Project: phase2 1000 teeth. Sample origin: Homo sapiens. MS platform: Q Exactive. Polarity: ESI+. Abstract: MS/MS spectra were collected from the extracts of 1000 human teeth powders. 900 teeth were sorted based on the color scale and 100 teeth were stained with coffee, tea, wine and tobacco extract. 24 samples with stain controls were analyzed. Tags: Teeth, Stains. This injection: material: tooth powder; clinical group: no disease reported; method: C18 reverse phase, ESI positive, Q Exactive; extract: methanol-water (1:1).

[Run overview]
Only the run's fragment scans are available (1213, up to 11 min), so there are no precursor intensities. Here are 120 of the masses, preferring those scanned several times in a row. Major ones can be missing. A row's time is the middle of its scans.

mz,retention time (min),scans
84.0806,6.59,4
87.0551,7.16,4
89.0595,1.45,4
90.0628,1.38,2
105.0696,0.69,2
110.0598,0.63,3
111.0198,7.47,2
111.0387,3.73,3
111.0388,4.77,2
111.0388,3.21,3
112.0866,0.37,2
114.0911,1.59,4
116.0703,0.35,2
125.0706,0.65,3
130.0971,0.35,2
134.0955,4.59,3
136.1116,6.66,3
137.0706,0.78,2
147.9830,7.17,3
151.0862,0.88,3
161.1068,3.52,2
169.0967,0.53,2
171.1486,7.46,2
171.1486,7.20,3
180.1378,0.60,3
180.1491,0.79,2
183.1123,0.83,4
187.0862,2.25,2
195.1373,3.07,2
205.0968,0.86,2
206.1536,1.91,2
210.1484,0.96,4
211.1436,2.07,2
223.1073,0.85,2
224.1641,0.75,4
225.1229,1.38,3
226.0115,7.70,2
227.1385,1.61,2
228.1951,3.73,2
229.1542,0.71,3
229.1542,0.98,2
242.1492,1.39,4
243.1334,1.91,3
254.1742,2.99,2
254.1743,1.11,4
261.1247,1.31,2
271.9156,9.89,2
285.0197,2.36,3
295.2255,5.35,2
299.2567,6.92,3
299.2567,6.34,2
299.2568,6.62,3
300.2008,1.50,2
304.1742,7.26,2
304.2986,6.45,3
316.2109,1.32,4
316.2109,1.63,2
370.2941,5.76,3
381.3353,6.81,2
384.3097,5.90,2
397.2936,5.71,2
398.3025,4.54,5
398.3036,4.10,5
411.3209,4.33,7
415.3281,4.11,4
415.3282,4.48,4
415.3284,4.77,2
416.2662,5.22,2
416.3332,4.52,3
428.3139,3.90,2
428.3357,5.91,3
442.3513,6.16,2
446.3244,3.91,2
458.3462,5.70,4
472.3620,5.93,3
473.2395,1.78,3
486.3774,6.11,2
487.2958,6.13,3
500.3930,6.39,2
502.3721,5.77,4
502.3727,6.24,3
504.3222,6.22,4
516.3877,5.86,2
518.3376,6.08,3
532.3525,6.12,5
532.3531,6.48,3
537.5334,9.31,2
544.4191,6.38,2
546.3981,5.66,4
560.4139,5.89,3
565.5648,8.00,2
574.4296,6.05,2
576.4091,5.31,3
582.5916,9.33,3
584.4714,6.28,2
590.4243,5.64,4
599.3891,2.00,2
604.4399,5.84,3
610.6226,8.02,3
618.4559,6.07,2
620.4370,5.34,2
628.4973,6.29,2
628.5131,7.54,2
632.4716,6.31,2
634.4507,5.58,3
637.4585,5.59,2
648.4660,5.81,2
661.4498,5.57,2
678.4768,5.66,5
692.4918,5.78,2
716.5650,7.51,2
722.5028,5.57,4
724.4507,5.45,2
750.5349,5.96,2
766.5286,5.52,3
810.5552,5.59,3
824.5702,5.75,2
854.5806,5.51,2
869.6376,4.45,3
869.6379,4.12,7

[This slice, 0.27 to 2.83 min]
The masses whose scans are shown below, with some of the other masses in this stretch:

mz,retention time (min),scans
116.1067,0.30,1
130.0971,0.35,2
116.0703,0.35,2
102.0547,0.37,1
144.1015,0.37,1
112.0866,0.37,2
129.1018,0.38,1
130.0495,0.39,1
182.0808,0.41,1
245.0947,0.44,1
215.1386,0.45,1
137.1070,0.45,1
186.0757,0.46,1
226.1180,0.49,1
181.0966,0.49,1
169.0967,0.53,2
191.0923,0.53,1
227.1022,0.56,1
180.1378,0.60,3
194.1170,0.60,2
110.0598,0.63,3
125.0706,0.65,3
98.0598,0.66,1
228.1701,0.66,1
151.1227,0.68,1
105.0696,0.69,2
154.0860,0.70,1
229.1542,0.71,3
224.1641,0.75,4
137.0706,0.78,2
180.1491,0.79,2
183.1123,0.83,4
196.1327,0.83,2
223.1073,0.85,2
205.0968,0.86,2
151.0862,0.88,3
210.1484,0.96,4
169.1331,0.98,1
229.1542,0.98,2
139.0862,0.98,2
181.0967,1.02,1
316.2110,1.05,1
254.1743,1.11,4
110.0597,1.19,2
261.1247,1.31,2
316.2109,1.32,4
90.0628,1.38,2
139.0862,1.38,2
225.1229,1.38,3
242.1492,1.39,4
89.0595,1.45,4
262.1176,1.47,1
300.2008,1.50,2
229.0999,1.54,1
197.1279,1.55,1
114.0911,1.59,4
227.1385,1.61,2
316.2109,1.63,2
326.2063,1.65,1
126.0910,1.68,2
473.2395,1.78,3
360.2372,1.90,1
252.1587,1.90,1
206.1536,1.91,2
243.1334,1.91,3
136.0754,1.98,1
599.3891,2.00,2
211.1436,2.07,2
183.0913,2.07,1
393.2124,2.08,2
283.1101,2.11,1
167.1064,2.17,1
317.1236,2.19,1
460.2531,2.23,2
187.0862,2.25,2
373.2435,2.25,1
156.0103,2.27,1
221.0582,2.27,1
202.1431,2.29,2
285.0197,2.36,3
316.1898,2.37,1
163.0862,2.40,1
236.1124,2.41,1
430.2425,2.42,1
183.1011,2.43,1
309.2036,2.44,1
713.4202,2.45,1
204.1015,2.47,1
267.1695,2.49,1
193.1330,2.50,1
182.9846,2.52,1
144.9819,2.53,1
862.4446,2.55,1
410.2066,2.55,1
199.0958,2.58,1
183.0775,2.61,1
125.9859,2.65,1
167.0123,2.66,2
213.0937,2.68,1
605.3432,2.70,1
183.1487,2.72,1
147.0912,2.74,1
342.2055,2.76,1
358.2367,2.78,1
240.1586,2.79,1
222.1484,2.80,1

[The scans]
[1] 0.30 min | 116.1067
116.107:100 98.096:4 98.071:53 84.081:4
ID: Ion formula probably C6H14NO+. This ion alone may not settle the call.

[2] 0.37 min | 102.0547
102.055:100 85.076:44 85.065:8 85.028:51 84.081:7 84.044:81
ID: Likely formula C4H7NO2 ([M+H]+, ion C4H8NO2+).
Peak assignments: 102.055 precursor | 85.028 C4H5O2+ (NH3 lost) | 84.044 C4H6NO+ (H2O lost)
Chance of each structure: 4-aminobut-2-enoic acid, NCC=CC(=O)O as [M+H]+: 8% | .gamma.-Amino-.beta.-hydroxybutyric acid, NCC(O)CC(=O)O as [M+H-H2O]+: 6% | 2-aminocyclopropane-1-carboxylic acid, NC1CC1C(=O)O as [M+H]+: 4% | not listed: 82%

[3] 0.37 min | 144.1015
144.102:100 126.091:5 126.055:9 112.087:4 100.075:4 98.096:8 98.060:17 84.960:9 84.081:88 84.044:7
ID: The ion is C7H14NO2+.
Peak assignments: 144.102 precursor | 126.091 C7H12NO+ (H2O lost) | 100.075 C5H10NO+ (C2H4O lost) | 98.096 C6H12N+ (CH2O2 lost) | 98.060 C5H8NO+ (C2H6O lost) | 84.081 C5H10N+ (C2H4O2 lost) | 84.044 C4H6NO+ (C3H8O lost)

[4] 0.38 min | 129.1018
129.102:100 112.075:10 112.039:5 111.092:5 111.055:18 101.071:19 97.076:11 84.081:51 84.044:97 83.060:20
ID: The ion is C6H13N2O+. Likely class: Carboxylic acids and derivatives.
Peak assignments: 129.102 precursor | 112.075 C6H10NO+ (NH3 lost) | 111.092 C6H11N2+ (H2O lost) | 101.071 C4H9N2O+ (C2H4 lost) | 97.076 C5H9N2+ (CH4O lost) | 84.081 C5H10N+ (CH3NO lost) | 84.044 C4H6NO+ (C2H7N lost) | 83.060 C4H7N2+ (C2H6O lost)

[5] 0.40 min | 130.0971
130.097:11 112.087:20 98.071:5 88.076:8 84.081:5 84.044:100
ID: The ion is C5H12N3O+.
Peak assignments: 130.097 precursor | 112.087 C5H10N3+ (H2O lost) | 98.071 C4H8N3+ (CH4O lost) | 88.076 C4H10NO+ (CH2N2 lost) | 84.044 C4H6NO+ (CH6N2 lost)
Chance of each structure for C5H11N3O [M+H]+: 2-hydroxypyrrolidine-1-carboximidamide, N=C(N)N1CCCC1O: 6% | 4-guanidinobutanal, N=C(N)NCCCC=O: 5% | not listed: 89%

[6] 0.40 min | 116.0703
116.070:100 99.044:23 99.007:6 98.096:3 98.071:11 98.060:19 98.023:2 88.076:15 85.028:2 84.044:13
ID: The ion is C5H10NO2+.
Peak assignments: 116.070 precursor | 99.044 C5H7O2+ (NH3 lost) | 98.060 C5H8NO+ (H2O lost) | 88.076 C4H10NO+ (CO lost) | 85.028 C4H5O2+ (CH5N lost) | 84.044 C4H6NO+ (CH4O lost)

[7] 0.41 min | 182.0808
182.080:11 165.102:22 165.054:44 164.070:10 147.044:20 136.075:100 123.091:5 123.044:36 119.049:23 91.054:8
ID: [M+H]+ of Tyrosine (C9H11NO3); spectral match. NC(Cc1ccc(O)cc1)C(=O)O. Class: Organic acids and derivatives / Carboxylic acids and derivatives.
Peak assignments: 182.080 precursor | 165.054 C9H9O3+ (NH3 lost) | 147.044 C9H7O2+ (H2O + NH3 lost) | 136.075 C8H10NO+ (CH2O2 lost) | 123.044 C7H7O2+ (C2H5NO lost) | 119.049 C8H7O+ (CH5NO2 lost) | 91.054 C7H7+ (C2H5NO3 lost)

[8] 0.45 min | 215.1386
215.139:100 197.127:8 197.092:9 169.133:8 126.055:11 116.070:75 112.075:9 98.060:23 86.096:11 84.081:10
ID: Likely formula C10H18N2O3 ([M+H]+, ion C10H19N2O3+). Likely class: Carboxylic acids and derivatives.
Peak assignments: 215.139 precursor | 197.127 C10H17N2O2+ (H2O lost) | 169.133 C9H17N2O+ (CH2O2 lost) | 126.055 C6H8NO2+ (C4H11NO lost) | 116.070 C5H10NO2+ (C5H9NO lost) | 112.075 C6H10NO+ | 98.060 C5H8NO+ | 86.096 C5H12N+ | 84.081 C5H10N+

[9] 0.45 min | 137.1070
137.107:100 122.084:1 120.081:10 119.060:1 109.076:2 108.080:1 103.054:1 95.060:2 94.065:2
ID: The ion is C8H13N2+.
Peak assignments: 137.107 precursor | 120.081 C8H10N+ (NH3 lost) | 109.076 C6H9N2+ (C2H4 lost) | 108.080 C7H10N+ (CH3N lost) | 95.060 C5H7N2+ (C3H6 lost) | 94.065 C6H8N+ (C2H5N lost)

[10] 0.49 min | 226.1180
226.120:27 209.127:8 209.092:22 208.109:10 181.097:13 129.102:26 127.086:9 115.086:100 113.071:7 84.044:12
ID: Likely formula C10H15N3O3 ([M+H]+, ion C10H16N3O3+). Likely class: Carboxylic acids and derivatives.
Peak assignments: 226.120 precursor | 209.092 C10H13N2O3+ (NH3 lost) | 181.097 C9H13N2O2+ (CH3NO lost) | 129.102 C6H13N2O+ (C4H3NO2 lost) | 127.086 C6H11N2O+ (C4H5NO2 lost) | 115.086 C5H11N2O+ | 113.071 C5H9N2O+ | 84.044 C4H6NO+
Chance of each structure for C10H15N3O3 [M+H]+: NC(=O)C1CCCN1C(=O)C1CCC(=O)N1: 8% | 5-oxo-N-(2-oxopiperidin-3-yl)pyrrolidine-2-carboxamide, O=C1CCC(C(=O)NC2CCCNC2=O)N1: 4% | not listed: 88%

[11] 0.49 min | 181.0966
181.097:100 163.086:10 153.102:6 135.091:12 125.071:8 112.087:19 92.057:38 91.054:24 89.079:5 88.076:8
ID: The ion is C9H13N2O2+.
Peak assignments: 181.097 precursor | 163.086 C9H11N2O+ (H2O lost) | 153.102 C8H13N2O+ (CO lost) | 135.091 C8H11N2+ (CH2O2 lost) | 125.071 C6H9N2O+ (C3H4O lost) | 91.054 C7H7+ (C2H6N2O2 lost) | 88.076 C4H10NO+ (C5H3NO lost)

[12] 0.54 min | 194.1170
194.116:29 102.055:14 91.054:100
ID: The ion is C11H16NO2+.
Peak assignments: 194.116 precursor | 102.055 C4H8NO2+ (C7H8 lost) | 91.054 C7H7+

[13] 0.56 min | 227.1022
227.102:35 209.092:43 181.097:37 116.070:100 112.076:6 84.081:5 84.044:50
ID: Tentative: PyroGlu-Pro (C10H14N2O4, [M+H]+), O=C1CCC(C(=O)N2CCCC2C(=O)O)N1, or a close isomer. Class: Carboxylic acids and derivatives.
Peak assignments: 227.102 precursor | 209.092 C10H13N2O3+ (H2O lost) | 181.097 C9H13N2O2+ (CH2O2 lost) | 116.070 C5H10NO2+ | 84.081 C5H10N+ | 84.044 C4H6NO+

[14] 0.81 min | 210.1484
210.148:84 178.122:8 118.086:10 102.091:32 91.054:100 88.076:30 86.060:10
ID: The ion is C12H20NO2+. Likely class: Benzene and substituted derivatives.
Peak assignments: 210.148 precursor | 178.122 C11H16NO+ (CH4O lost) | 118.086 C5H12NO2+ (C7H8 lost) | 102.091 C5H12NO+ | 91.054 C7H7+ | 88.076 C4H10NO+ | 86.060 C4H8NO+
Chance of each structure: 2-methoxy-N-(2-phenylmethoxyethyl)ethanamine, COCCNCCOCc1ccccc1 as [M+H]+: 34% | benzyl-bis(2-hydroxyethyl)-methylazanium, C[N+](CCO)(CCO)Cc1ccccc1 as [M]+: 6% | 2-[benzyl(2-methoxyethyl)amino]ethanol, COCCN(CCO)Cc1ccccc1 as [M+H]+: 6% | not listed: 54%

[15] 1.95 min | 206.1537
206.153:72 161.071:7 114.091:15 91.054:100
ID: Likely formula C13H19NO ([M+H]+, ion C13H20NO+).
Peak assignments: 206.153 precursor | 114.091 C6H12NO+ (C7H8 lost) | 91.054 C7H7+
Chance of each structure for C13H19NO [M+H]+: (1-benzylpiperidin-4-yl)methanol, OCC1CCN(Cc2ccccc2)CC1: 13% | 4-benzyl-2,6-dimethylmorpholine, CC1CN(Cc2ccccc2)CC(C)O1: 4% | not listed: 83%

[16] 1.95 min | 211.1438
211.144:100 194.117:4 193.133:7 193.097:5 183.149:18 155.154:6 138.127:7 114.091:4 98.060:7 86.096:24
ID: Likely formula C11H18N2O2 ([M+H]+, ion C11H19N2O2+).
Peak assignments: 211.144 precursor | 194.117 C11H16NO2+ (NH3 lost) | 193.133 C11H17N2O+ (H2O lost) | 183.149 C10H19N2O+ (CO lost) | 155.154 C9H19N2+ (C2O2 lost) | 138.127 C9H16N+ (C2H3NO2 lost) | 114.091 C6H12NO+ (C5H7NO lost) | 98.060 C5H8NO+ | 86.096 C5H12N+

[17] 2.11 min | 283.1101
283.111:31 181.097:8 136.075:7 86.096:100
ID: Ion formula probably C13H19N2O3S+.
Peak assignments: 283.111 precursor | 181.097 C9H13N2O2+ | 136.075 C8H10NO+ | 86.096 C5H12N+

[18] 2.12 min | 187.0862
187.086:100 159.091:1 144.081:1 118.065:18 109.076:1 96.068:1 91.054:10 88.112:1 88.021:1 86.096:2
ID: Likely formula C11H10N2O ([M+H]+, ion C11H11N2O+).
Peak assignments: 187.086 precursor | 159.091 C10H11N2+ (CO lost) | 144.081 C10H10N+ (HNCO lost) | 118.065 C8H8N+ (C3H3NO lost) | 91.054 C7H7+ (C4H4N2O lost)
Chance of each structure for C11H10N2O [M+H]+: 4-benzylidene-2-methyl-1H-imidazol-5-one, CC1=NC(=Cc2ccccc2)C(=O)N1: 42% | 2-methyl-3H-cycloocta[d]pyrimidin-4-one, Cc1nc2c(c(=O)[nH]1)C=CC=CC=C2: 4% | not listed: 54%

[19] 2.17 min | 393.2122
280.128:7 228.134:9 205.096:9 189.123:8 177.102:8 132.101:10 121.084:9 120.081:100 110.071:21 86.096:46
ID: Likely formula C19H28N4O5 ([M+H]+, ion C19H29N4O5+).
Peak assignments: 280.128 C13H18N3O4+ | 228.134 C10H18N3O3+ | 205.096 C11H13N2O2+ | 189.123 C8H17N2O3+ | 177.102 C10H13N2O+ | 132.101 C6H14NO2+ | 120.081 C8H10N+ | 110.071 C5H8N3+ | 86.096 C5H12N+

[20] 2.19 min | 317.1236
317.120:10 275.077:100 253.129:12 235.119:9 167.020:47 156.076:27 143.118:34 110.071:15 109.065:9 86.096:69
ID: Likely formula C15H16N4O4 ([M+H]+, ion C15H17N4O4+).
Peak assignments: 317.120 precursor | 275.077 C12H11N4O4+ (C3H6 lost) | 235.119 C11H15N4O2+ (C4H2O2 lost) | 167.020 C5H3N4O3+ | 156.076 C6H10N3O2+ | 110.071 C5H8N3+ | 109.065 C7H9O+ | 86.096 C5H12N+

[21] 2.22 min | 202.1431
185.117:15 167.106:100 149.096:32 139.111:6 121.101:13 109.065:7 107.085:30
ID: Likely formula C10H16O3 ([M+NH4]+, ion C10H20NO3+). Likely class: Lactones.
Peak assignments: 185.117 C10H17O3+ (NH3 lost) | 167.106 C10H15O2+ (H2O + NH3 lost) | 149.096 C10H13O+ (2 H2O + NH3 lost) | 139.111 C9H15O+ (CH5NO2 lost) | 121.101 C9H13+ | 109.065 C7H9O+ | 107.085 C8H11+
Chance of each structure for C10H16O3 [M+NH4]+: CC(=O)CCCCC1CCC(=O)O1 (in silico): 17% | CC(=O)CCC1CC(=O)OC1(C)C: 3% | 6,6-dimethyl-5-(2-oxopropyl)oxan-2-one, CC(=O)CC1CCC(=O)OC1(C)C: 3% | not listed: 77%

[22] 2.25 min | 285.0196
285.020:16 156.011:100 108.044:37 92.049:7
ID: C10H9ClN4O2S, seen as [M+H]+. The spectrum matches Sulfachloropyridazine, c1(Cl)ccc(NS(=O)(=O)c2ccc(N)cc2)nn1 (MSI level 2). (Benzene and substituted derivatives).
Peak assignments: 285.020 precursor | 156.011 C6H6NO2S+ from *S(=O)(=O)c1ccc(N)cc1 | 108.044 C6H6NO+ | 92.049 C6H6N+ from *c1ccc(N)cc1

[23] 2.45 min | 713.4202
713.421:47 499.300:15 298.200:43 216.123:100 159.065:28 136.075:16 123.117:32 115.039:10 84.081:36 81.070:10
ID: Ion formula probably C36H61N2O12+.
Peak assignments: 713.421 precursor | 499.300 C25H43N2O8+ | 298.200 C16H28NO4+ | 216.123 C10H18NO4+ | 159.065 C7H11O4+ | 136.075 C8H10NO+ | 123.117 C9H15+ | 115.039 C5H7O3+ | 84.081 C5H10N+ | 81.070 C6H9+

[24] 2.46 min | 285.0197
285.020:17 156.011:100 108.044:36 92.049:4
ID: Putatively Sulfachloropyridazine (C10H9ClN4O2S, [M+H]+): S(=O)(=O)(Nc1ccc(Cl)nn1)c1ccc(N)cc1. (Benzenoids / Benzene and substituted derivatives).
Peak assignments: 285.020 precursor | 156.011 C6H6NO2S+ from *S(=O)(=O)c1ccc(N)cc1 | 108.044 C6H6NO+ | 92.049 C6H6N+ from *c1ccc(N)cc1

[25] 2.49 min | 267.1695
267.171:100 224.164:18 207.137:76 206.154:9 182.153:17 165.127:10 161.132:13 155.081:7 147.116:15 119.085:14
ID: The ion is C14H23N2O3+. Likely class: Diazines.
Peak assignments: 267.171 precursor | 224.164 C13H22NO2+ (HNCO lost) | 207.137 C13H19O2+ (CH4N2O lost) | 206.154 C13H20NO+ (CH3NO2 lost) | 182.153 C11H20NO+ (C3H3NO2 lost) | 165.127 C11H17O+ | 161.132 C12H17+ | 155.081 C7H11N2O2+ | 147.116 C11H15+ | 119.085 C9H11+

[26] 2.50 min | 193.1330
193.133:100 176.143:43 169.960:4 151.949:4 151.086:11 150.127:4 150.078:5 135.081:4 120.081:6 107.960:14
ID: Likely formula C11H16N2O ([M+H]+, ion C11H17N2O+).

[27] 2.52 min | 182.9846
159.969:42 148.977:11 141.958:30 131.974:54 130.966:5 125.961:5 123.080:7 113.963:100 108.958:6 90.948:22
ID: Probably not a sample metabolite as such: iron adduct ion, FeC5H7N2O2+. A better scan would help confirm this.

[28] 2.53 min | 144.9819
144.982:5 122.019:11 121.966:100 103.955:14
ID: Reads as inorganic or metal-containing ion.

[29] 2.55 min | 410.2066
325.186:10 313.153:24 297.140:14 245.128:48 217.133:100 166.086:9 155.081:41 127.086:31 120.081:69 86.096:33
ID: [M+H]+ of C23H27N3O4; a weak lead is Pro-Phe-Phe, O=C(O)C(Cc1ccccc1)NC(=O)C(Cc1ccccc1)NC(=O)C1CCCN1 or something close to it. Likely class: Carboxylic acids and derivatives.
Peak assignments: 313.153 C18H21N2O3+ (C5H7NO lost) | 245.128 C14H17N2O2+ | 217.133 C13H17N2O+ | 166.086 C9H12NO2+ | 155.081 C7H11N2O2+ | 127.086 C6H11N2O+ | 120.081 C8H10N+ | 86.096 C5H12N+

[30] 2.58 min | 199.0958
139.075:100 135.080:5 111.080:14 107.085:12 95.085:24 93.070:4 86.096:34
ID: Neutral losses: C2H4O2 to 139.075. Low-mass fragments fit 135.080 C9H11O+, 111.080 C7H11O+, 107.085 C8H11+, 95.085 C7H11+.

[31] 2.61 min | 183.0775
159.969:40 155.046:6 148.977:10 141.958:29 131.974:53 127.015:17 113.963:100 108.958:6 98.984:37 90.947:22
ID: Ion formula probably C6H16O4P+. A better scan would help confirm this. Much of the strong signal is not assigned to this ion.

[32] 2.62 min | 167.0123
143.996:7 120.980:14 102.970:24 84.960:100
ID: Reads as inorganic or metal-containing ion.

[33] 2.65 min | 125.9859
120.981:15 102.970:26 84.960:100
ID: Probably not a sample metabolite as such: calcium adduct ion, CaC3H4NO2+.

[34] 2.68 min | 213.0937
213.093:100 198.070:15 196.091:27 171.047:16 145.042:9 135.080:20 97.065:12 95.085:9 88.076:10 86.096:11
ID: Neutral losses: C3H6 to 171.047. Low-mass fragments fit 135.080 C9H11O+, 97.065 C6H9O+, 95.085 C7H11+, 88.076 C4H10NO+.

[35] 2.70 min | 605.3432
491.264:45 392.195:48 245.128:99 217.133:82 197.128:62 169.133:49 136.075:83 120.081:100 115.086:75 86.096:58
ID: Ion formula probably C33H45N6O5+.
Peak assignments: 491.264 C28H35N4O4+ | 245.128 C14H17N2O2+ | 217.133 C13H17N2O+ | 197.128 C10H17N2O2+ | 169.133 C9H17N2O+ | 136.075 C8H10NO+ | 120.081 C8H10N+ | 115.086 C5H11N2O+ | 86.096 C5H12N+

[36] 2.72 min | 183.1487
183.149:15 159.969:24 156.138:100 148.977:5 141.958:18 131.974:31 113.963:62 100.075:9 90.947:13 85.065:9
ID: The ion is C10H19N2O+. A better scan would help confirm this. Much of the strong signal is not assigned to this ion.

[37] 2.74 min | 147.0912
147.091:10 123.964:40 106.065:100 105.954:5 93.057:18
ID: The ion is C9H11N2+.
Peak assignments: 147.091 precursor | 106.065 C7H8N+ (C2H3N lost) | 93.057 C6H7N+•

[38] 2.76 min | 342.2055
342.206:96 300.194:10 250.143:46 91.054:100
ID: The ion is C21H28NO3+.
Peak assignments: 342.206 precursor | 300.194 C19H26NO2+ (C2H2O lost) | 250.143 C14H20NO3+ (C7H8 lost) | 91.054 C7H7+

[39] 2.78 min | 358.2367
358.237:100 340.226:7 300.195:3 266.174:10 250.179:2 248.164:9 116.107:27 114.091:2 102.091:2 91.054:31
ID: The ion is C22H32NO3+. Likely class: Benzene and substituted derivatives.
Peak assignments: 358.237 precursor | 340.226 C22H30NO2+ (H2O lost) | 300.195 C19H26NO2+ (C3H6O lost) | 266.174 C15H24NO3+ (C7H8 lost) | 250.179 C15H24NO2+ | 248.164 C15H22NO2+ | 116.107 C6H14NO+ | 114.091 C6H12NO+ | 102.091 C5H12NO+ | 91.054 C7H7+

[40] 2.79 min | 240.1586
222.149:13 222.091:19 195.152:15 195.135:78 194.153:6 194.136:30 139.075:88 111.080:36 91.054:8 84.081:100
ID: The ion is C13H22NO3+. A better scan would help confirm this.
Peak assignments: 222.149 C13H20NO2+ (H2O lost) | 194.153 C12H20NO+ (CH2O2 lost) | 139.075 C8H11O2+ | 111.080 C7H11O+ | 91.054 C7H7+ | 84.081 C5H10N+

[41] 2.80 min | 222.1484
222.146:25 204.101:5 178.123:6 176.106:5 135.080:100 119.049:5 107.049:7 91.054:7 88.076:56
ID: Level 3: related to the [M+H]+ ion of Filenadol, CC(O)C(c1ccc2c(c1)OCO2)N1CCOCC1, with -CO2 (-43.9898 Da). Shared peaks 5, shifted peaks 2. Ion C13H20NO2+, neutral C13H19NO2. Treat the relationship as a lead only.
Peak assignments: 222.146 precursor | 135.080 C9H11O+ (C4H9NO lost) | 119.049 C8H7O+ | 107.049 C7H7O+ | 91.054 C7H7+ | 88.076 C4H10NO+

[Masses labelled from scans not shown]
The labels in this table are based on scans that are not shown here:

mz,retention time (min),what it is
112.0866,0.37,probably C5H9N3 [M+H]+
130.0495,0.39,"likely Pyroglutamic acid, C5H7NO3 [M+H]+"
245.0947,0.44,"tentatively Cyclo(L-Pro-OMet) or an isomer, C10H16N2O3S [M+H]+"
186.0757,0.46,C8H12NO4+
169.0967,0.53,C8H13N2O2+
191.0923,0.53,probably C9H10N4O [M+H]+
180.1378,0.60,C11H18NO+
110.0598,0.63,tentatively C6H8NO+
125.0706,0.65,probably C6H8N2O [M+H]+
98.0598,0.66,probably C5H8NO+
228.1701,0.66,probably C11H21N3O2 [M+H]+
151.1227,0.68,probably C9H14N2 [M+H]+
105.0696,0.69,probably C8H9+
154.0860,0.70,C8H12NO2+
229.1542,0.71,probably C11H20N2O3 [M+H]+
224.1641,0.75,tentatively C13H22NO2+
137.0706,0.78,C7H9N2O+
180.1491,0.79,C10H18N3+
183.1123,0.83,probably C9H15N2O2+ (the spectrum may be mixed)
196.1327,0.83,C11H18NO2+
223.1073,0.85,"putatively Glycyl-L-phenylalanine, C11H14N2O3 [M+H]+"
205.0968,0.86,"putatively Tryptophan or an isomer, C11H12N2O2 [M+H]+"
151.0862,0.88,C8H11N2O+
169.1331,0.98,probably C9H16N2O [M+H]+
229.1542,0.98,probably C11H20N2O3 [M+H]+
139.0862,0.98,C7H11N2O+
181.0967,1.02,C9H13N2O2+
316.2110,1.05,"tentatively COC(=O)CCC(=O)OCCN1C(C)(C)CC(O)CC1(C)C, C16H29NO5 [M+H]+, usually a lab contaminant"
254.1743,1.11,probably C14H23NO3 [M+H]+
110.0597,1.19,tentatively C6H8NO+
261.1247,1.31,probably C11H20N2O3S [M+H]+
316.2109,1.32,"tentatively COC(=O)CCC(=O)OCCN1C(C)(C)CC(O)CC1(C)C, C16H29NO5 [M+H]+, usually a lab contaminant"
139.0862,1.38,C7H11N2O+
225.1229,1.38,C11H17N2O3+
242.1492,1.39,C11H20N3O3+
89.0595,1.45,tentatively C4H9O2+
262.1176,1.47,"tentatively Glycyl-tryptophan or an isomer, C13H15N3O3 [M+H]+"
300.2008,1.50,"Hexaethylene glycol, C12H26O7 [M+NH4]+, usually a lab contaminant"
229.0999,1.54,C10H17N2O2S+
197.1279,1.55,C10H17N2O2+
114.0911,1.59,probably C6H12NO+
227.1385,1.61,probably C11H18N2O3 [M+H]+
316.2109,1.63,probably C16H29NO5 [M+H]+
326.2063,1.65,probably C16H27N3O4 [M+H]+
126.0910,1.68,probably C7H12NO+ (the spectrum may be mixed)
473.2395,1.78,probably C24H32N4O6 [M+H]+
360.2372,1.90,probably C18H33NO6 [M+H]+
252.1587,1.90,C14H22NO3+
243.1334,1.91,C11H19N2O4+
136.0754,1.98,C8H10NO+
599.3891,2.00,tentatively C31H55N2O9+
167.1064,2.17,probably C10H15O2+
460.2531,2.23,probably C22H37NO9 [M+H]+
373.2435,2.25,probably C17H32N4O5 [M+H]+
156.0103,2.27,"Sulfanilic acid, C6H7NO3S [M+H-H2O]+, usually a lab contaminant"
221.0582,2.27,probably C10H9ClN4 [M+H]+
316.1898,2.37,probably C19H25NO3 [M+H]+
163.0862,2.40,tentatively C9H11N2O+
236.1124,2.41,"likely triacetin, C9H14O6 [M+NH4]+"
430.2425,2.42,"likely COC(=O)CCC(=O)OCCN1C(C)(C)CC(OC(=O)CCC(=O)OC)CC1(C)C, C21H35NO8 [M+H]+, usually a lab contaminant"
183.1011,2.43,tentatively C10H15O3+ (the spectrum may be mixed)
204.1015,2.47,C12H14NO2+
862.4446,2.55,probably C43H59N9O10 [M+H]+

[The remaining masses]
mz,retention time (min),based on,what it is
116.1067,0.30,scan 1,tentatively C6H14NO+
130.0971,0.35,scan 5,C5H12N3O+
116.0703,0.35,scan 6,C5H10NO2+
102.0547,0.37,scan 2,probably C4H7NO2 [M+H]+
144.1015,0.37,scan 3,C7H14NO2+
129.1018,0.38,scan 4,C6H13N2O+
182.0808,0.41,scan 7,"putatively Tyrosine, C9H11NO3 [M+H]+"
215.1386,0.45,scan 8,probably C10H18N2O3 [M+H]+
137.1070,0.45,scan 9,C8H13N2+
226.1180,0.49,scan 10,probably C10H15N3O3 [M+H]+
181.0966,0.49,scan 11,C9H13N2O2+
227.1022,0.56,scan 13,"tentatively PyroGlu-Pro or an isomer, C10H14N2O4 [M+H]+"
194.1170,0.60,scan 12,C11H16NO2+
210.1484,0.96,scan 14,C12H20NO2+
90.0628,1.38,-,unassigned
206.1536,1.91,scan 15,probably C13H19NO [M+H]+
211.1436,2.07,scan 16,probably C11H18N2O2 [M+H]+
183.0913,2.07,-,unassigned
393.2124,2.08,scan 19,probably C19H28N4O5 [M+H]+
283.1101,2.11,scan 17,tentatively C13H19N2O3S+
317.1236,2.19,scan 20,probably C15H16N4O4 [M+H]+
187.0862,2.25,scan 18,probably C11H10N2O [M+H]+
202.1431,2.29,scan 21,probably C10H16O3 [M+NH4]+
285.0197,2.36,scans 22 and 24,"putatively Sulfachloropyridazine, C10H9ClN4O2S [M+H]+, often an added standard"
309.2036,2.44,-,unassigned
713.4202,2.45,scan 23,tentatively C36H61N2O12+
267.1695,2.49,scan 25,C14H23N2O3+
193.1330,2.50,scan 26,probably C11H16N2O [M+H]+
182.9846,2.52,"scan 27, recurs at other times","probably an iron adduct ion (perhaps background, or a peak's tail)"
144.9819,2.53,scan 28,probably an inorganic or metal-containing ion
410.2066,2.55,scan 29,"tentatively Pro-Phe-Phe or an isomer, C23H27N3O4 [M+H]+"
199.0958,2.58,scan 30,unassigned
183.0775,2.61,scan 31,tentatively C6H16O4P+ (the spectrum may be mixed)
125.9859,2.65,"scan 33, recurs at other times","probably a calcium adduct ion (perhaps background, or a peak's tail)"
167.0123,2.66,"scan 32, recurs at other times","probably an inorganic or metal-containing ion (perhaps background, or a peak's tail)"
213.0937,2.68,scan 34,unassigned
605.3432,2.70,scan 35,tentatively C33H45N6O5+
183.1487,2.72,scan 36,probably C10H19N2O+ (the spectrum may be mixed)
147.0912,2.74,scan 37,C9H11N2+
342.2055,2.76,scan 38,C21H28NO3+
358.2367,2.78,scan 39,C22H32NO3+
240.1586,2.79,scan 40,probably C13H22NO3+
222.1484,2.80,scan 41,probably C13H19NO2 [M+H]+